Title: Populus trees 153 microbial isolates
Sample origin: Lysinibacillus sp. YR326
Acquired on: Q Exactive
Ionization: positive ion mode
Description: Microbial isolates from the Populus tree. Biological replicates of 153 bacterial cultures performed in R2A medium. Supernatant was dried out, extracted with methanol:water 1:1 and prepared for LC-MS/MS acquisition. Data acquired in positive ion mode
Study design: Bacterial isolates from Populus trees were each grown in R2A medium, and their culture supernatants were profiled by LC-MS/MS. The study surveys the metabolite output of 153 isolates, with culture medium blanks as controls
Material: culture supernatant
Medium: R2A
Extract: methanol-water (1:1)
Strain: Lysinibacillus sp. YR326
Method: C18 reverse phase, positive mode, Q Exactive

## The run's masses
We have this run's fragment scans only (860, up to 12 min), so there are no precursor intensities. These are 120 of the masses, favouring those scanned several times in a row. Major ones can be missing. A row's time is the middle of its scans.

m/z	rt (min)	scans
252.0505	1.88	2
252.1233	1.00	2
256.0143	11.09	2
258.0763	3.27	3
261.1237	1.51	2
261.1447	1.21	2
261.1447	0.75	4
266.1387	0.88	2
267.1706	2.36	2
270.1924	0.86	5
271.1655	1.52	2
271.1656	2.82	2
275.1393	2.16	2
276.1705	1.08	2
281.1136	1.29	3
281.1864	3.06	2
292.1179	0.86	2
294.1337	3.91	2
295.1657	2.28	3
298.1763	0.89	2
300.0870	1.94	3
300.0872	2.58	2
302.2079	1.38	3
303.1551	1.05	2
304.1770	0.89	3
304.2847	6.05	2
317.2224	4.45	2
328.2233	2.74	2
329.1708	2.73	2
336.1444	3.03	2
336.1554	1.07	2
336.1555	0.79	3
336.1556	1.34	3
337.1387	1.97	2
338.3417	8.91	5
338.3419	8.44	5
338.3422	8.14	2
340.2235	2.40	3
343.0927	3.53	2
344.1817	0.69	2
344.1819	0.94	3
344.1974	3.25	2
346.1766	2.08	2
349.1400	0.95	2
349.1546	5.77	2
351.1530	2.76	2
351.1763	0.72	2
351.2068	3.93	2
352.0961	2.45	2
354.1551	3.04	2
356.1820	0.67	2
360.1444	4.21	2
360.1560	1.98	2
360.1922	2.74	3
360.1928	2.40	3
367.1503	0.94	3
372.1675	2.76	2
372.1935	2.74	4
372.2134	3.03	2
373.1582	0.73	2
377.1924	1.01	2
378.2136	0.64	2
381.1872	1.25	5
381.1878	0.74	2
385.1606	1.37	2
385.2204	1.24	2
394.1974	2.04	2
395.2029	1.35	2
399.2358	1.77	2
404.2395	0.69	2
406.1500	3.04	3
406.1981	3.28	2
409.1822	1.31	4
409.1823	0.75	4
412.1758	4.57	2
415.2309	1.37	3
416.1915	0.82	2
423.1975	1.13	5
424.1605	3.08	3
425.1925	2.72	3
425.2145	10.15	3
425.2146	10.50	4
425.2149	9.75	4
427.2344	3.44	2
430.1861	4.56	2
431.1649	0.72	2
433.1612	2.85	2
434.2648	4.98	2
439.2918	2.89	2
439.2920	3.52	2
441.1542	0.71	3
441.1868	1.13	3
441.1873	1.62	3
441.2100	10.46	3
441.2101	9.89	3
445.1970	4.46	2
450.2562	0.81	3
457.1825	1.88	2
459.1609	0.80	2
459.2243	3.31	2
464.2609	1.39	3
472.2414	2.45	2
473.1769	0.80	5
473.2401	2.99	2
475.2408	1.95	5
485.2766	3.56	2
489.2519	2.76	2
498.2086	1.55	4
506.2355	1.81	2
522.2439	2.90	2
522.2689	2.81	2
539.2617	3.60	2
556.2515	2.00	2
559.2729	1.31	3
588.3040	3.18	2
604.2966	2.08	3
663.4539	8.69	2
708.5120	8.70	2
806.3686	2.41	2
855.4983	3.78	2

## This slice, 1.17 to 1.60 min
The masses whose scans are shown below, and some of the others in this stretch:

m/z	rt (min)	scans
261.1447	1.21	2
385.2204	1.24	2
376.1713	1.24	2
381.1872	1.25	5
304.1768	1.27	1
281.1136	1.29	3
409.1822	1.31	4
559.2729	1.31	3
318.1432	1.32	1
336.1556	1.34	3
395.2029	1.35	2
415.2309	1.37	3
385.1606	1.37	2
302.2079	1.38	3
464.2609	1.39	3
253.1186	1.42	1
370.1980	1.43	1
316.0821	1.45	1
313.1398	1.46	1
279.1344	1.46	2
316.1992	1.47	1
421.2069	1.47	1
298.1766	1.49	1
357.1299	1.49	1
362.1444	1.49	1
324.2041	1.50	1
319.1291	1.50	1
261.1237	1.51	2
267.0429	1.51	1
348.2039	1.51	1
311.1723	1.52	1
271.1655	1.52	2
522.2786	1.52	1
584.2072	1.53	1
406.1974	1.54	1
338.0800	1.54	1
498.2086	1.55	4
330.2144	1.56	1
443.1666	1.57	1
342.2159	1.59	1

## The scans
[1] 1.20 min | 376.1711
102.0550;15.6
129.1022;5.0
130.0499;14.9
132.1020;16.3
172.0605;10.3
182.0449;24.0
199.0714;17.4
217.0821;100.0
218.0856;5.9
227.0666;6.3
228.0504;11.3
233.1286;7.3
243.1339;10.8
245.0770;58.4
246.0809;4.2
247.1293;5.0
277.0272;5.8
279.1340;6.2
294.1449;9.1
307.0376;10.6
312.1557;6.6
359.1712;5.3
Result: Ion C15H26N3O8+, likely [M+H]+ of C15H25N3O8; structure open.
Peak formulas, by exact mass: m/z 102.0550 C4H8NO2+; m/z 129.1022 C6H13N2O+; m/z 130.0499 C5H8NO3+; m/z 132.1020 C6H14NO2+; m/z 172.0605 C7H10NO4+; m/z 182.0449 C8H8NO4+; m/z 199.0714 C8H11N2O4+; m/z 217.0821 C8H13N2O5+; m/z 227.0666 C9H11N2O5+; m/z 228.0504 C9H10NO6+; m/z 233.1286 C13H17N2O2+; m/z 243.1339 C11H19N2O4+; m/z 245.0770 C9H13N2O6+; m/z 247.1293 C10H19N2O5+; m/z 279.1340 C14H19N2O4+; m/z 294.1449 C14H20N3O4+; m/z 312.1557 C14H22N3O5+ (loss of CH2O2 + H2O)

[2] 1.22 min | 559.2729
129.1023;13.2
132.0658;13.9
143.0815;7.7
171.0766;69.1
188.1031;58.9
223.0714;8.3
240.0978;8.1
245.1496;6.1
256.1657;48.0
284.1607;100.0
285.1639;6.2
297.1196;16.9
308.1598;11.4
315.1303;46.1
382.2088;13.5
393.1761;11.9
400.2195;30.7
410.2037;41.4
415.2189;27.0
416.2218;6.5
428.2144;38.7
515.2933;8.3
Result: By mass alone: 171.0766 C7H11N2O3+, 143.0815 C6H11N2O2+, 132.0658 C5H10NO3+, 129.1023 C6H13N2O+. Ranked ion formulas (unconfirmed): C23H39N6O10+, score 0.13. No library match.

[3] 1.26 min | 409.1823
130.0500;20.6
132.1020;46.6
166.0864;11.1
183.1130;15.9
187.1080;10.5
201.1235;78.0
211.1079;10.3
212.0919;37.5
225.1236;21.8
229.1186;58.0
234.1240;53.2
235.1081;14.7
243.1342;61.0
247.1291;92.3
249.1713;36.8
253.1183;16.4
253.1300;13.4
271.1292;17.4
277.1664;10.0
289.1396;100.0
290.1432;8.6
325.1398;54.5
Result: Ion C16H29N2O10+, likely [M+H]+ of C16H28N2O10; structure open.
Peak formulas, by exact mass: m/z 130.0500 C5H8NO3+; m/z 132.1020 C6H14NO2+; m/z 166.0864 C9H12NO2+; m/z 183.1130 C9H15N2O2+; m/z 187.1080 C8H15N2O3+; m/z 201.1235 C9H17N2O3+; m/z 211.1079 C10H15N2O3+; m/z 212.0919 C10H14NO4+; m/z 225.1236 C11H17N2O3+; m/z 229.1186 C10H17N2O4+; m/z 243.1342 C11H19N2O4+; m/z 247.1291 C10H19N2O5+; m/z 271.1292 C12H19N2O5+; m/z 289.1396 C12H21N2O6+; m/z 325.1398 C15H21N2O6+

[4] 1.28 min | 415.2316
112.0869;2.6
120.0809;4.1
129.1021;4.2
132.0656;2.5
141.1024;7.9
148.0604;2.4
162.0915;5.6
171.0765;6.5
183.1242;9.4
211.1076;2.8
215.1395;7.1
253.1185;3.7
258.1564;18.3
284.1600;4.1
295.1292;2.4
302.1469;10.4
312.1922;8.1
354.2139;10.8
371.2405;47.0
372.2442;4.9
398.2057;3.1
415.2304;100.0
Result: By mass alone: 171.0765 C7H11N2O3+, 141.1024 C7H13N2O+, 132.0656 C5H10NO3+, 129.1021 C6H13N2O+, 112.0869 C5H10N3+. Ranked ion formulas (unconfirmed): C17H31N6O6+, score 0.15. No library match.

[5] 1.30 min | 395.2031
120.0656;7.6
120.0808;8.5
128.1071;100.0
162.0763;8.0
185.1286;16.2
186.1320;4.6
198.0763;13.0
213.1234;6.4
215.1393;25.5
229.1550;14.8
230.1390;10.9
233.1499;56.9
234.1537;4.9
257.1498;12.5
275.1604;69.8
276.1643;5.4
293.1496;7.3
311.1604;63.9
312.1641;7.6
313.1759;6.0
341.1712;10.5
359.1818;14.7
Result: Best ion formula, uncertain: C16H31N2O9+. Another ion of the same compound would help confirm this.
Peak formulas, by exact mass: m/z 128.1071 C7H14NO+; m/z 162.0763 C6H12NO4+; m/z 185.1286 C9H17N2O2+; m/z 198.0763 C9H12NO4+; m/z 213.1234 C10H17N2O3+; m/z 215.1393 C10H19N2O3+; m/z 229.1550 C11H21N2O3+; m/z 230.1390 C11H20NO4+; m/z 233.1499 C10H21N2O4+; m/z 257.1498 C12H21N2O4+; m/z 275.1604 C12H23N2O5+; m/z 293.1496 C15H21N2O4+; m/z 311.1604 C15H23N2O5+; m/z 313.1759 C15H25N2O5+; m/z 341.1712 C16H25N2O6+ (loss of 3 H2O); m/z 359.1818 C16H27N2O7+ (loss of 2 H2O)

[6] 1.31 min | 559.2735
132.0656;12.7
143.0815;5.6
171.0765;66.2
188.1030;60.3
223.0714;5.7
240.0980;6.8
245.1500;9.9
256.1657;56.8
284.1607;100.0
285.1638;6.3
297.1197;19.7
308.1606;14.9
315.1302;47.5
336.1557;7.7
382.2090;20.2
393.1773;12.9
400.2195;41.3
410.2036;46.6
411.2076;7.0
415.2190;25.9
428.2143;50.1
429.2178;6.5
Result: By mass alone: 171.0765 C7H11N2O3+, 143.0815 C6H11N2O2+, 132.0656 C5H10NO3+. Formula: undetermined. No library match.

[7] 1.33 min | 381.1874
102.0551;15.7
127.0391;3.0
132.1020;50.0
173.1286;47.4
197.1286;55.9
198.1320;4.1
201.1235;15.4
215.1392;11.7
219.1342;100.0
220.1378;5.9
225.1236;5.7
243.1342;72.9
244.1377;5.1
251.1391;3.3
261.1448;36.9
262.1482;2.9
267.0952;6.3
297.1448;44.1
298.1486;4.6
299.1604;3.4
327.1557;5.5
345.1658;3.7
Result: Ion C15H29N2O9+, likely [M+H]+ of C15H28N2O9; structure open. Class: Carboxylic acids and derivatives.
Peak formulas, by exact mass: m/z 102.0551 C4H8NO2+; m/z 132.1020 C6H14NO2+; m/z 173.1286 C8H17N2O2+; m/z 197.1286 C10H17N2O2+; m/z 201.1235 C9H17N2O3+; m/z 215.1392 C10H19N2O3+; m/z 219.1342 C9H19N2O4+; m/z 243.1342 C11H19N2O4+; m/z 261.1448 C11H21N2O5+; m/z 297.1448 C14H21N2O5+; m/z 327.1557 C15H23N2O6+ (loss of 3 H2O)

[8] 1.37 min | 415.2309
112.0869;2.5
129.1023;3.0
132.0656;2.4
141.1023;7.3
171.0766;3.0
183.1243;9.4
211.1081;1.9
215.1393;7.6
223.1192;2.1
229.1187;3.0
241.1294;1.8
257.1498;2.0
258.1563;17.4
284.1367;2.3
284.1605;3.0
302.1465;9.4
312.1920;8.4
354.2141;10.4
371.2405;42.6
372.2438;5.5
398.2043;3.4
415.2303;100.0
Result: Mass differences fit CO2 to 371.2405. Ranked ion formulas (unconfirmed): C17H31N6O6+, score 0.52. The first would be C17H30N6O6 as [M+H]+. Under C17H31N6O6+: peaks explained: 398.2043 C17H28N5O6+, 371.2405 C16H31N6O4+, 354.2141 C16H28N5O4+, 312.1920 C15H26N3O4+, 302.1465 C11H20N5O5+, 284.1605 C13H22N3O4+, 258.1563 C10H20N5O3+, 257.1498 C12H21N2O4+, 241.1294 C10H17N4O3+, 229.1187 C10H17N2O4+, 223.1192 C10H15N4O2+, 215.1393 C10H19N2O3+, 211.1081 C10H15N2O3+, 183.1243 C8H15N4O+, 171.0766 C7H11N2O3+, 141.1023 C7H13N2O+, 132.0656 C5H10NO3+, 129.1023 C6H13N2O+, 112.0869 C5H10N3+. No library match.

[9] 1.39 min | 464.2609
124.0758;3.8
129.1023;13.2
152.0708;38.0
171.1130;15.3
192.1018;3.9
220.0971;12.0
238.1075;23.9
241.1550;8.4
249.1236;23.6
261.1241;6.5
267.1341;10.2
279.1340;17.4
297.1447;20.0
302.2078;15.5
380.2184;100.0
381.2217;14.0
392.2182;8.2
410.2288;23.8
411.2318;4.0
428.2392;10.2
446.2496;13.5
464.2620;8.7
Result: Mass differences fit H2O to 446.2496, 2 H2O to 428.2392, 3 H2O to 410.2288, C6H10O5 to 302.2078. By mass alone: 171.1130 C8H15N2O2+, 152.0708 C8H10NO2+, 129.1023 C6H13N2O+. Formula: undetermined. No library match.

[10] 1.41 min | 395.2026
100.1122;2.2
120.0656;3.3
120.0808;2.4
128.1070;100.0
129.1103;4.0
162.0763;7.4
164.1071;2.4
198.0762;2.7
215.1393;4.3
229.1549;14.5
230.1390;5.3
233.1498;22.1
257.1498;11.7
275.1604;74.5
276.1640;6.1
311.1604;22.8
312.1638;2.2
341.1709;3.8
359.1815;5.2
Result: Best ion formula, uncertain: C16H31N2O9+. Another ion of the same compound would help confirm this.
Peak formulas, by exact mass: m/z 128.1070 C7H14NO+; m/z 162.0763 C6H12NO4+; m/z 215.1393 C10H19N2O3+; m/z 229.1549 C11H21N2O3+; m/z 230.1390 C11H20NO4+; m/z 233.1498 C10H21N2O4+; m/z 257.1498 C12H21N2O4+; m/z 275.1604 C12H23N2O5+; m/z 311.1604 C15H23N2O5+; m/z 359.1815 C16H27N2O7+ (loss of 2 H2O)

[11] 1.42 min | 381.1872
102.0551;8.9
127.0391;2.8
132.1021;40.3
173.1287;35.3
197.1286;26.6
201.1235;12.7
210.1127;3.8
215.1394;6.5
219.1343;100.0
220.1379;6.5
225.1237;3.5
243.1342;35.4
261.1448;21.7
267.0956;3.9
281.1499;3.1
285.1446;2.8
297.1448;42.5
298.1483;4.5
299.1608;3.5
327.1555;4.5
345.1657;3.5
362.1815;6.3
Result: Ion C15H29N2O9+, likely [M+H]+ of C15H28N2O9; structure open. Class: Carboxylic acids and derivatives.
Peak formulas, by exact mass: m/z 102.0551 C4H8NO2+; m/z 132.1021 C6H14NO2+; m/z 173.1287 C8H17N2O2+; m/z 197.1286 C10H17N2O2+; m/z 201.1235 C9H17N2O3+; m/z 215.1394 C10H19N2O3+; m/z 219.1343 C9H19N2O4+; m/z 243.1342 C11H19N2O4+; m/z 261.1448 C11H21N2O5+; m/z 297.1448 C14H21N2O5+; m/z 327.1555 C15H23N2O6+ (loss of 3 H2O)

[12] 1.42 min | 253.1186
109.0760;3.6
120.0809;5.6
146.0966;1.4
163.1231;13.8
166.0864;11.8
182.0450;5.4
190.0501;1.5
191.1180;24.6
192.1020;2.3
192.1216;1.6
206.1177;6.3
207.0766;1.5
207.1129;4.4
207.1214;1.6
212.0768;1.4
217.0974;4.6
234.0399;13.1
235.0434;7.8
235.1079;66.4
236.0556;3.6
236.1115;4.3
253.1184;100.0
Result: Composition C12H17N2O4+; not identified further.
Peak formulas, by exact mass: m/z 109.0760 C6H9N2+; m/z 163.1231 C10H15N2+ (loss of C2H2O4); m/z 166.0864 C9H12NO2+ (loss of C3H5NO2); m/z 182.0450 C8H8NO4+ (loss of C4H9N); m/z 191.1180 C11H15N2O+ (loss of CH2O3); m/z 207.1129 C11H15N2O2+ (loss of CH2O2); m/z 217.0974 C12H13N2O2+ (loss of 2 H2O); m/z 235.1079 C12H15N2O3+ (loss of H2O); m/z 253.1184 C12H17N2O4+ (precursor)

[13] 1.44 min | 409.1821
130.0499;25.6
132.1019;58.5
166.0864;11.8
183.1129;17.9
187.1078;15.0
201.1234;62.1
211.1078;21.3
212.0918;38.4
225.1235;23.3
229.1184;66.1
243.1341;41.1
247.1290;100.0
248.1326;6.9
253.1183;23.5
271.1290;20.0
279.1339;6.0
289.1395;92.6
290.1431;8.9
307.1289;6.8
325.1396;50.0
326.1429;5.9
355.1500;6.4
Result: Ion C16H29N2O10+, likely [M+H]+ of C16H28N2O10; structure open.
Peak formulas, by exact mass: m/z 130.0499 C5H8NO3+; m/z 132.1019 C6H14NO2+; m/z 166.0864 C9H12NO2+; m/z 183.1129 C9H15N2O2+; m/z 187.1078 C8H15N2O3+; m/z 201.1234 C9H17N2O3+; m/z 211.1078 C10H15N2O3+; m/z 212.0918 C10H14NO4+; m/z 225.1235 C11H17N2O3+; m/z 229.1184 C10H17N2O4+; m/z 243.1341 C11H19N2O4+; m/z 247.1290 C10H19N2O5+; m/z 271.1290 C12H19N2O5+; m/z 279.1339 C14H19N2O4+; m/z 289.1395 C12H21N2O6+; m/z 307.1289 C15H19N2O5+; m/z 325.1396 C15H21N2O6+; m/z 355.1500 C16H23N2O7+ (loss of 3 H2O)

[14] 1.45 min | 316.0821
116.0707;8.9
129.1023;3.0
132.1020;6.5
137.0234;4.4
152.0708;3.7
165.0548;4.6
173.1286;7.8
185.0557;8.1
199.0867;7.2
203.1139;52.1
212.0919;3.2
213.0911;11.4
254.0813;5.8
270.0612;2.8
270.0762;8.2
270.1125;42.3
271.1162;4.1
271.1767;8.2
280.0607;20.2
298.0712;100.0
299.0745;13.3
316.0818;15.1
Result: Ion C16H14NO6+, likely [M+H]+ of C16H13NO6; structure open.
Peak formulas, by exact mass: m/z 137.0234 C7H5O3+; m/z 165.0548 C9H9O3+; m/z 213.0911 C14H13O2+; m/z 254.0813 C15H12NO3+ (loss of CH2O3); m/z 270.0762 C15H12NO4+ (loss of CH2O2); m/z 280.0607 C16H10NO4+ (loss of 2 H2O); m/z 298.0712 C16H12NO5+ (loss of H2O); m/z 316.0818 C16H14NO6+ (precursor)

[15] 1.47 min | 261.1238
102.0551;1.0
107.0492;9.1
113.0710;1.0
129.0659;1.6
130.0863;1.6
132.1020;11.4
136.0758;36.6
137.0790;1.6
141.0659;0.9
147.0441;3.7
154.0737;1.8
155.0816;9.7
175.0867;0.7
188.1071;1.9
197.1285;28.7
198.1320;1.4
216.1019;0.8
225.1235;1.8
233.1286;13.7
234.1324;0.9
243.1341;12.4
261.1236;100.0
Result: Tentatively cyclo(tyrosyl-prolyl), O=C1NC(Cc2ccc(O)cc2)C(=O)N2CCCC12 or a related isomer (C14H16N2O3, [M+H]+). Class: Carboxylic acids and derivatives.
Peak formulas, by exact mass: m/z 107.0492 C7H7O+; m/z 129.0659 C5H9N2O2+; m/z 130.0863 C6H12NO2+; m/z 136.0758 C8H10NO+; m/z 147.0441 C9H7O2+; m/z 155.0816 C7H11N2O2+; m/z 188.1071 C12H14NO+ (loss of C2H3NO2); m/z 233.1286 C13H17N2O2+ (loss of CO); m/z 261.1236 C14H17N2O3+ (precursor)

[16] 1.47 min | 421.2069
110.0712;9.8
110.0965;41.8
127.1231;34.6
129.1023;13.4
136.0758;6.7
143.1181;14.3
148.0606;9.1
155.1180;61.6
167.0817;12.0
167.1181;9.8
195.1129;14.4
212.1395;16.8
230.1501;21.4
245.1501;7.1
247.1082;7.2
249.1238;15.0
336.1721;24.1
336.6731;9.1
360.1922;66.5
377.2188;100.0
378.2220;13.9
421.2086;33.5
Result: Best ion formula, uncertain: C18H30N4NaO6+. Another ion of the same compound would help confirm this.
Peak formulas, by exact mass: m/z 110.0712 C5H8N3+; m/z 110.0965 C7H12N+; m/z 127.1231 C7H15N2+; m/z 129.1023 C6H13N2O+; m/z 136.0758 C8H10NO+; m/z 143.1181 C7H15N2O+; m/z 148.0606 C5H10NO4+; m/z 155.1180 C8H15N2O+; m/z 167.0817 C8H11N2O2+; m/z 167.1181 C9H15N2O+; m/z 195.1129 C10H15N2O2+; m/z 212.1395 C10H18N3O2+; m/z 230.1501 C10H20N3O3+; m/z 245.1501 C11H21N2O4+; m/z 247.1082 C13H15N2O3+; m/z 249.1238 C13H17N2O3+; m/z 421.2086 C18H30N4NaO6+ (precursor)

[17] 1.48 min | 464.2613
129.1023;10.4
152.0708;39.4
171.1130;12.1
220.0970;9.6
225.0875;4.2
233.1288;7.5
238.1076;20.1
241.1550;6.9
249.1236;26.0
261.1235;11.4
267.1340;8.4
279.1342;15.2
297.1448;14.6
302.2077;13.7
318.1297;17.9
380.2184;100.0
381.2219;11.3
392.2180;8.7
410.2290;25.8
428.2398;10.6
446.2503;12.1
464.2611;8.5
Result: Mass differences fit H2O to 446.2503, 2 H2O to 428.2398, 3 H2O to 410.2290, C6H10O5 to 302.2077. By mass alone: 171.1130 C8H15N2O2+, 152.0708 C8H10NO2+, 129.1023 C6H13N2O+. Formula: undetermined. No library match.

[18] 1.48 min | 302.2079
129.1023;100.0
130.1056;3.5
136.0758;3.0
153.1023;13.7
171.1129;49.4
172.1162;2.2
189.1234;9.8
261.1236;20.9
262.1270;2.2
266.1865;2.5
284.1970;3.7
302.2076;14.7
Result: Ion C14H28N3O4+, likely [M+H]+ of C14H27N3O4; structure open. Class: Carboxylic acids and derivatives.
Peak formulas, by exact mass: m/z 129.1023 C6H13N2O+; m/z 153.1023 C8H13N2O+; m/z 171.1129 C8H15N2O2+; m/z 189.1234 C8H17N2O3+; m/z 302.2076 C14H28N3O4+ (precursor)
Chance of each structure for C14H27N3O4 [M+H]+: CC(=O)NC(CCCCN)C(=O)NC(CC(C)C)C(=O)O (in silico) 8%; CCC(C)C(NC(=O)C(CCCCN)NC(C)=O)C(=O)O (in silico) 3%; something else 89%

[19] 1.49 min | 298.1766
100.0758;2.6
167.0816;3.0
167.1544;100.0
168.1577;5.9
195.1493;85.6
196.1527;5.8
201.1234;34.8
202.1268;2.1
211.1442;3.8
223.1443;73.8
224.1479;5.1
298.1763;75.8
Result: Best ion formula, uncertain: C14H24N3O4+.
Peak formulas, by exact mass: m/z 167.1544 C10H19N2+; m/z 195.1493 C11H19N2O+; m/z 201.1234 C9H17N2O3+ (loss of C5H7NO); m/z 223.1443 C12H19N2O2+ (loss of C2H5NO2); m/z 298.1763 C14H24N3O4+ (precursor)

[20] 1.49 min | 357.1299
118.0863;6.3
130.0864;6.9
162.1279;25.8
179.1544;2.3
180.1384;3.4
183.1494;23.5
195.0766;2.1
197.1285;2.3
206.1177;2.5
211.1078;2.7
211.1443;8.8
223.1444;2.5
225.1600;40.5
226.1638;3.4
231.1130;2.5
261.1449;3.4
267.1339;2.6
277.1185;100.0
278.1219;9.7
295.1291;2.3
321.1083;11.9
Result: Mass differences fit 2 H2O to 321.1083. By mass alone: 130.0864 C6H12NO2+, 118.0863 C5H12NO2+. Ranked ion formulas (unconfirmed): C15H21N2O8+, score 0.40. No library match.

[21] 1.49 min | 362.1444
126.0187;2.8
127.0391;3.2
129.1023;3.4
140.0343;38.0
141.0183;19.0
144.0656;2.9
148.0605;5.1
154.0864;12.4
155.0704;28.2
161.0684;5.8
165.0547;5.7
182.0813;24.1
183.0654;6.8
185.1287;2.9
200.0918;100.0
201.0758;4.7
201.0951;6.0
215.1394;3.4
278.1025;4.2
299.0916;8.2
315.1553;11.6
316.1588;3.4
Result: Ion C15H24NO9+, likely [M+H]+ of C15H23NO9; structure open.
Peak formulas, by exact mass: m/z 140.0343 C6H6NO3+; m/z 141.0183 C6H5O4+; m/z 148.0605 C5H10NO4+; m/z 154.0864 C8H12NO2+; m/z 155.0704 C8H11O3+; m/z 165.0547 C9H9O3+; m/z 182.0813 C9H12NO3+; m/z 183.0654 C9H11O4+; m/z 200.0918 C9H14NO4+; m/z 201.0758 C9H13O5+; m/z 278.1025 C14H16NO5+

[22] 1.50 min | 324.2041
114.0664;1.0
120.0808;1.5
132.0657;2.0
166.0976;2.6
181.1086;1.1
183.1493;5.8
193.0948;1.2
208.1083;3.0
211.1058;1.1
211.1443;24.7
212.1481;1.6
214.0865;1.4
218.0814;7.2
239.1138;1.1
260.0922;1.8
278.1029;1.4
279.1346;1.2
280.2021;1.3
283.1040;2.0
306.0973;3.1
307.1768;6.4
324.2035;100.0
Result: Mass differences fit NH3 to 307.1768. Ranked ion formulas (unconfirmed): C15H26N5O3+, score 0.61. The first would be C15H25N5O3 as [M+H]+. Under C15H26N5O3+: fragment formulas: 307.1768 C15H23N4O3+, 239.1138 C10H15N4O3+, 211.1443 C11H19N2O2+, 208.1083 C10H14N3O2+, 183.1493 C10H19N2O+, 181.1086 C8H13N4O+, 166.0976 C8H12N3O+, 132.0657 C5H10NO3+, 114.0664 C4H8N3O+. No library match.

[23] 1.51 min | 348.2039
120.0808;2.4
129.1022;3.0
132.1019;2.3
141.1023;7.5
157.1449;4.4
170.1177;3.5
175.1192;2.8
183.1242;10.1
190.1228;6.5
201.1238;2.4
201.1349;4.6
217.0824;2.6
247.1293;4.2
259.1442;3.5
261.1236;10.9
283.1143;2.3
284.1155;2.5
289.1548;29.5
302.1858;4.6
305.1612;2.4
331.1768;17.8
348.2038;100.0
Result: Mass differences fit NH3 to 331.1768. Ranked ion formulas (unconfirmed): C17H26N5O3+, score 0.77. The first would be C17H25N5O3 as [M+H]+. Under C17H26N5O3+: assigned ions: 331.1768 C17H23N4O3+, 305.1612 C15H21N4O3+, 289.1548 C16H21N2O3+, 261.1236 C14H17N2O3+, 259.1442 C15H19N2O2+, 201.1349 C8H17N4O2+, 201.1238 C9H17N2O3+, 190.1228 C12H16NO+, 183.1242 C8H15N4O+, 175.1192 C6H15N4O2+, 170.1177 C9H16NO2+, 157.1449 C7H17N4+, 141.1023 C7H13N2O+, 132.1019 C6H14NO2+, 129.1022 C6H13N2O+. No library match.

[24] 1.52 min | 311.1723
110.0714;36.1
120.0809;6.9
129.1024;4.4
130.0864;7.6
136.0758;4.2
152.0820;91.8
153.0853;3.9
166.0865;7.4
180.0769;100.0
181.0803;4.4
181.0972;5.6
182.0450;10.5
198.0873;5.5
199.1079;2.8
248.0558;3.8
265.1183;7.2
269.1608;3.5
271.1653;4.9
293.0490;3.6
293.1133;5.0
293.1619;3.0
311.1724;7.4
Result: Ion C14H23N4O4+, likely [M+H]+ of C14H22N4O4; structure open. Class: Carboxylic acids and derivatives.
Peak formulas, by exact mass: m/z 110.0714 C5H8N3+; m/z 129.1024 C6H13N2O+; m/z 130.0864 C6H12NO2+; m/z 136.0758 C8H10NO+; m/z 152.0820 C7H10N3O+; m/z 166.0865 C9H12NO2+; m/z 180.0769 C8H10N3O2+; m/z 181.0972 C9H13N2O2+; m/z 182.0450 C8H8NO4+; m/z 198.0873 C8H12N3O3+; m/z 265.1183 C13H17N2O4+ (loss of CH6N2); m/z 271.1653 C13H23N2O4+ (loss of CN2); m/z 311.1724 C14H23N4O4+ (precursor)
Chance of each structure for C14H22N4O4 [M+H]+: CC(=O)NC(Cc1cnc[nH]1)C(=O)NC(CC(C)C)C(=O)O (in silico) 6%; CCC(C)C(NC(=O)C(Cc1cnc[nH]1)NC(C)=O)C(=O)O (in silico) 5%; something else 89%

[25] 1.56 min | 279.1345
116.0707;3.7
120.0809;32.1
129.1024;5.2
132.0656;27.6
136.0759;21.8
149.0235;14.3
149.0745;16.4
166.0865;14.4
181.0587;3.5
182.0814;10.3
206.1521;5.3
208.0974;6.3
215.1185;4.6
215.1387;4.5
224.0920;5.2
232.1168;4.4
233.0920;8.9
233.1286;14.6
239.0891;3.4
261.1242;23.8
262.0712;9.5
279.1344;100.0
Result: Best ion formula, uncertain: C14H19N2O4+. This scan alone may not settle the call.
Peak formulas, by exact mass: m/z 116.0707 C5H10NO2+; m/z 129.1024 C6H13N2O+; m/z 132.0656 C5H10NO3+; m/z 136.0759 C8H10NO+; m/z 149.0235 C8H5O3+; m/z 166.0865 C9H12NO2+; m/z 182.0814 C9H12NO3+ (loss of C5H7NO); m/z 208.0974 C11H14NO3+ (loss of C3H5NO); m/z 215.1185 C13H15N2O+ (loss of CH2O2 + H2O); m/z 224.0920 C11H14NO4+ (loss of C3H5N); m/z 233.0920 C12H13N2O3+ (loss of C2H6O); m/z 233.1286 C13H17N2O2+ (loss of CH2O2); m/z 261.1242 C14H17N2O3+ (loss of H2O); m/z 279.1344 C14H19N2O4+ (precursor)

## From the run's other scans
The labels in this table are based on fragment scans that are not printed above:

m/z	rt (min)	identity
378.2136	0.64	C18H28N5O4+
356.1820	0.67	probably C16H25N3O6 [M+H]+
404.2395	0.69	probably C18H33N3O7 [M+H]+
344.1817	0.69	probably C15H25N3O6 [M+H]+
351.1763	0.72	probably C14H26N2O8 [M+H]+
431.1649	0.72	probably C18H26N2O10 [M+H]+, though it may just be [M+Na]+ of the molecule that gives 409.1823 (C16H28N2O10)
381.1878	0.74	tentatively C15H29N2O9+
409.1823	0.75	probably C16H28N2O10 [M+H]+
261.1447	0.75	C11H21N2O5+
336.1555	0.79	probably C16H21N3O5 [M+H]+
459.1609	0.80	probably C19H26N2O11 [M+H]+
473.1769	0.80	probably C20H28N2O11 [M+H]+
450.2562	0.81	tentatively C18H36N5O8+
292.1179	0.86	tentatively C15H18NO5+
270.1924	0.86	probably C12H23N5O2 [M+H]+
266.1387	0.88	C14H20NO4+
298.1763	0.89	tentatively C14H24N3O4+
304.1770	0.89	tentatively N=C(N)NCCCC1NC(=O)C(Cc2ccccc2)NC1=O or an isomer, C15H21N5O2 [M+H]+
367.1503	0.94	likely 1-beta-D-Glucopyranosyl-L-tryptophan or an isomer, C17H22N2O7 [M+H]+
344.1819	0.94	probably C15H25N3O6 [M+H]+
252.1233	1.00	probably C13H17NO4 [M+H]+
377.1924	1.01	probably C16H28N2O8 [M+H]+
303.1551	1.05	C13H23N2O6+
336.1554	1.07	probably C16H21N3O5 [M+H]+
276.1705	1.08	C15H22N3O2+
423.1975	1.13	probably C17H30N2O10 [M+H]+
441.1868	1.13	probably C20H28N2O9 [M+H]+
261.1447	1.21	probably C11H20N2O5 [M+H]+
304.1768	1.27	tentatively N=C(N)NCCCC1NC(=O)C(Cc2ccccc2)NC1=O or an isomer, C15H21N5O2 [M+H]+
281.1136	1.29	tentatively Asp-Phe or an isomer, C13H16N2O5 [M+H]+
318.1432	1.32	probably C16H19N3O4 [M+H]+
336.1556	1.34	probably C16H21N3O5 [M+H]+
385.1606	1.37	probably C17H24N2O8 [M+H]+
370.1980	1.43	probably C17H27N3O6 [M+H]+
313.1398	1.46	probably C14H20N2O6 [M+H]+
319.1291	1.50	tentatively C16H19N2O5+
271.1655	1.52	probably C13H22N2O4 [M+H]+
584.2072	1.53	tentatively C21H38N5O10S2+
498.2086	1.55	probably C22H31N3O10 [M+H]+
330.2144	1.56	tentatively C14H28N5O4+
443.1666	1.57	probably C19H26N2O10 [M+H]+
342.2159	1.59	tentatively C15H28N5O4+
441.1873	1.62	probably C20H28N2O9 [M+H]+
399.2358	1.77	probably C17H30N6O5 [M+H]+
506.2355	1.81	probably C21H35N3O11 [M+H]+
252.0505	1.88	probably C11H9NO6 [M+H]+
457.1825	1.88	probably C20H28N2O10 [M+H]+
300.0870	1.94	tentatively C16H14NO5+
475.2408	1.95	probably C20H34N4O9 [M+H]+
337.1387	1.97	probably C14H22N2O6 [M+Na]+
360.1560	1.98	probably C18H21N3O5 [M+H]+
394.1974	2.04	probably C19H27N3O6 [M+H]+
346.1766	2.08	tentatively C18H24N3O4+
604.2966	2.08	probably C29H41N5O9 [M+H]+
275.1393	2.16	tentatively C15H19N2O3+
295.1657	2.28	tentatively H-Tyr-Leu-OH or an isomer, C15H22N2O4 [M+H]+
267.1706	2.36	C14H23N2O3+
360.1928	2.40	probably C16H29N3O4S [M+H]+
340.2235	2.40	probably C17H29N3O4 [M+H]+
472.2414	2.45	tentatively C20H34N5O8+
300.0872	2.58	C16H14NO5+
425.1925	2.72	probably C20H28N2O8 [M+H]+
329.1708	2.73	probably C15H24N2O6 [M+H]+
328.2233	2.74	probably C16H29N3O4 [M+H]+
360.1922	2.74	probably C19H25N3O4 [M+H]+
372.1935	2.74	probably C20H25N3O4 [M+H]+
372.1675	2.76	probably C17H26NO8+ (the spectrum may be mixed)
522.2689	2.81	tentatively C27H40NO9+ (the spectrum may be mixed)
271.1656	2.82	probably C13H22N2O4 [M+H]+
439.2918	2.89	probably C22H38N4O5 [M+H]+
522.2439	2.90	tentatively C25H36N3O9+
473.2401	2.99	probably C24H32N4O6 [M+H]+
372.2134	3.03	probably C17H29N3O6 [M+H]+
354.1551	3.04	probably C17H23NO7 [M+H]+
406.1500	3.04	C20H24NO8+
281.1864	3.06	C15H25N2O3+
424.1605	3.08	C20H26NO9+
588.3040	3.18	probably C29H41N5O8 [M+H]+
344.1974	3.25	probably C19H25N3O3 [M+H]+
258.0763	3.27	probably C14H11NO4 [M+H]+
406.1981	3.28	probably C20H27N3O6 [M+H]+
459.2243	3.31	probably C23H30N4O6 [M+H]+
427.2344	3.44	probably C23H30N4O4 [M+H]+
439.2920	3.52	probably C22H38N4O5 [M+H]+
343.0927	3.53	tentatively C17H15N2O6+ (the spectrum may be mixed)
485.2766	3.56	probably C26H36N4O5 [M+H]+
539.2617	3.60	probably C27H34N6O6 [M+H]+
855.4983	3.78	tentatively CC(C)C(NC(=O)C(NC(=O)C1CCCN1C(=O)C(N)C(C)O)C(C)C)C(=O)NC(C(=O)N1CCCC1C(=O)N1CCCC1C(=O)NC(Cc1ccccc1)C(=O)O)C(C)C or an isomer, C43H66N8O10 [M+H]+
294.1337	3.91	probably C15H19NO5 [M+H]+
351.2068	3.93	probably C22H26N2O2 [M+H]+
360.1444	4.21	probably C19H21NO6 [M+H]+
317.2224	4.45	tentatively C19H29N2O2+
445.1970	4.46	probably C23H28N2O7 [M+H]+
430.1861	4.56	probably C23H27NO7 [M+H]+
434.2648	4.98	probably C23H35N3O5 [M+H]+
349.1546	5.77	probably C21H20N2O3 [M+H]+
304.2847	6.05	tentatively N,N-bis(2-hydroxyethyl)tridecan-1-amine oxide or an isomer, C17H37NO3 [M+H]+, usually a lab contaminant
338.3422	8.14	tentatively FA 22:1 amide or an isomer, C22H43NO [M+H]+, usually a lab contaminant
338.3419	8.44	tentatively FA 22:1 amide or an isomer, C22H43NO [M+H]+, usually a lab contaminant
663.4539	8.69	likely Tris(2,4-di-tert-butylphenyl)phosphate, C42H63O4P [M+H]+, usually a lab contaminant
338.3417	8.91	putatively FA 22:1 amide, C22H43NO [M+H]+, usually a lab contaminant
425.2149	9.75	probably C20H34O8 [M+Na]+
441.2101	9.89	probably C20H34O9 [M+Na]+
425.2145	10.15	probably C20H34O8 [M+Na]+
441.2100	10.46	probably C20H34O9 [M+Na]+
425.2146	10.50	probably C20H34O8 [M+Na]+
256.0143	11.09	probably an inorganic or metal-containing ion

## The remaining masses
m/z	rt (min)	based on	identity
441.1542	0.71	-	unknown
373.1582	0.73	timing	probably [M+Na]+ of the molecule that gives 351.1763 (C14H26N2O8)
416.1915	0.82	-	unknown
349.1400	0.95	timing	probably [M+H-H2O]+ of the molecule that gives 367.1503 (likely 1-beta-D-Glucopyranosyl-L-tryptophan or an isomer)
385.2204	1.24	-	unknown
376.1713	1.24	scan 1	probably C15H25N3O8 [M+H]+
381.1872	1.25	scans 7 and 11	probably C15H28N2O9 [M+H]+
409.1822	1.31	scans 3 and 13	probably C16H28N2O10 [M+H]+
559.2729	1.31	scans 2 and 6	unknown
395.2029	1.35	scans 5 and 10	tentatively C16H31N2O9+
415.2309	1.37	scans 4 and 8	unknown
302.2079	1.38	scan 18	probably C14H27N3O4 [M+H]+
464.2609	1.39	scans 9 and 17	unknown
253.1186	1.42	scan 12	C12H17N2O4+
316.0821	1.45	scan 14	probably C16H13NO6 [M+H]+
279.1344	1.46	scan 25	tentatively C14H19N2O4+
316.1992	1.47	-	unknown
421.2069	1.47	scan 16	tentatively C18H30N4NaO6+
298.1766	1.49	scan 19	tentatively C14H24N3O4+
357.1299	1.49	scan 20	unknown
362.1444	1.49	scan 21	probably C15H23NO9 [M+H]+
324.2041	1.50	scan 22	unknown
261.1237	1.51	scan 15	tentatively cyclo(tyrosyl-prolyl) or an isomer, C14H16N2O3 [M+H]+
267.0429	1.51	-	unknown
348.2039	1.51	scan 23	unknown
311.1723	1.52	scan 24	probably C14H22N4O4 [M+H]+
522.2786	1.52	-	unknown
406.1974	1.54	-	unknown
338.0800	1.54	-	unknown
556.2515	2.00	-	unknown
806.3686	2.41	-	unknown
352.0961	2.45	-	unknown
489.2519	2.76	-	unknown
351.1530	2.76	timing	probably [M+Na]+ of the molecule that gives 329.1708 (C15H24N2O6)
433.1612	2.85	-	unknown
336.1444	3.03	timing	probably [M+H-H2O]+ of the molecule that gives 354.1551 (C17H23NO7)
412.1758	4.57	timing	probably [M+H-H2O]+ of the molecule that gives 430.1861 (C23H27NO7)
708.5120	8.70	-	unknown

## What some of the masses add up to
- At 0.72 min, 2 masses probably come from one molecule, C14H26N2O8: 351.1763 [M+H]+ and 373.1582 [M+Na]+.
- At 0.94 min, 2 masses probably come from one molecule, likely 1-beta-D-Glucopyranosyl-L-tryptophan or an isomer (C17H22N2O7): 367.1503 [M+H]+ and 349.1400 [M+H-H2O]+.
- At 2.73 min, 2 masses probably come from one molecule, C15H24N2O6: 329.1708 [M+H]+ and 351.1530 [M+Na]+.
- At 3.04 min, 2 masses probably come from one molecule, C17H23NO7: 354.1551 [M+H]+ and 336.1444 [M+H-H2O]+.
- At 4.56 min, 2 masses probably come from one molecule, C23H27NO7: 430.1861 [M+H]+ and 412.1758 [M+H-H2O]+.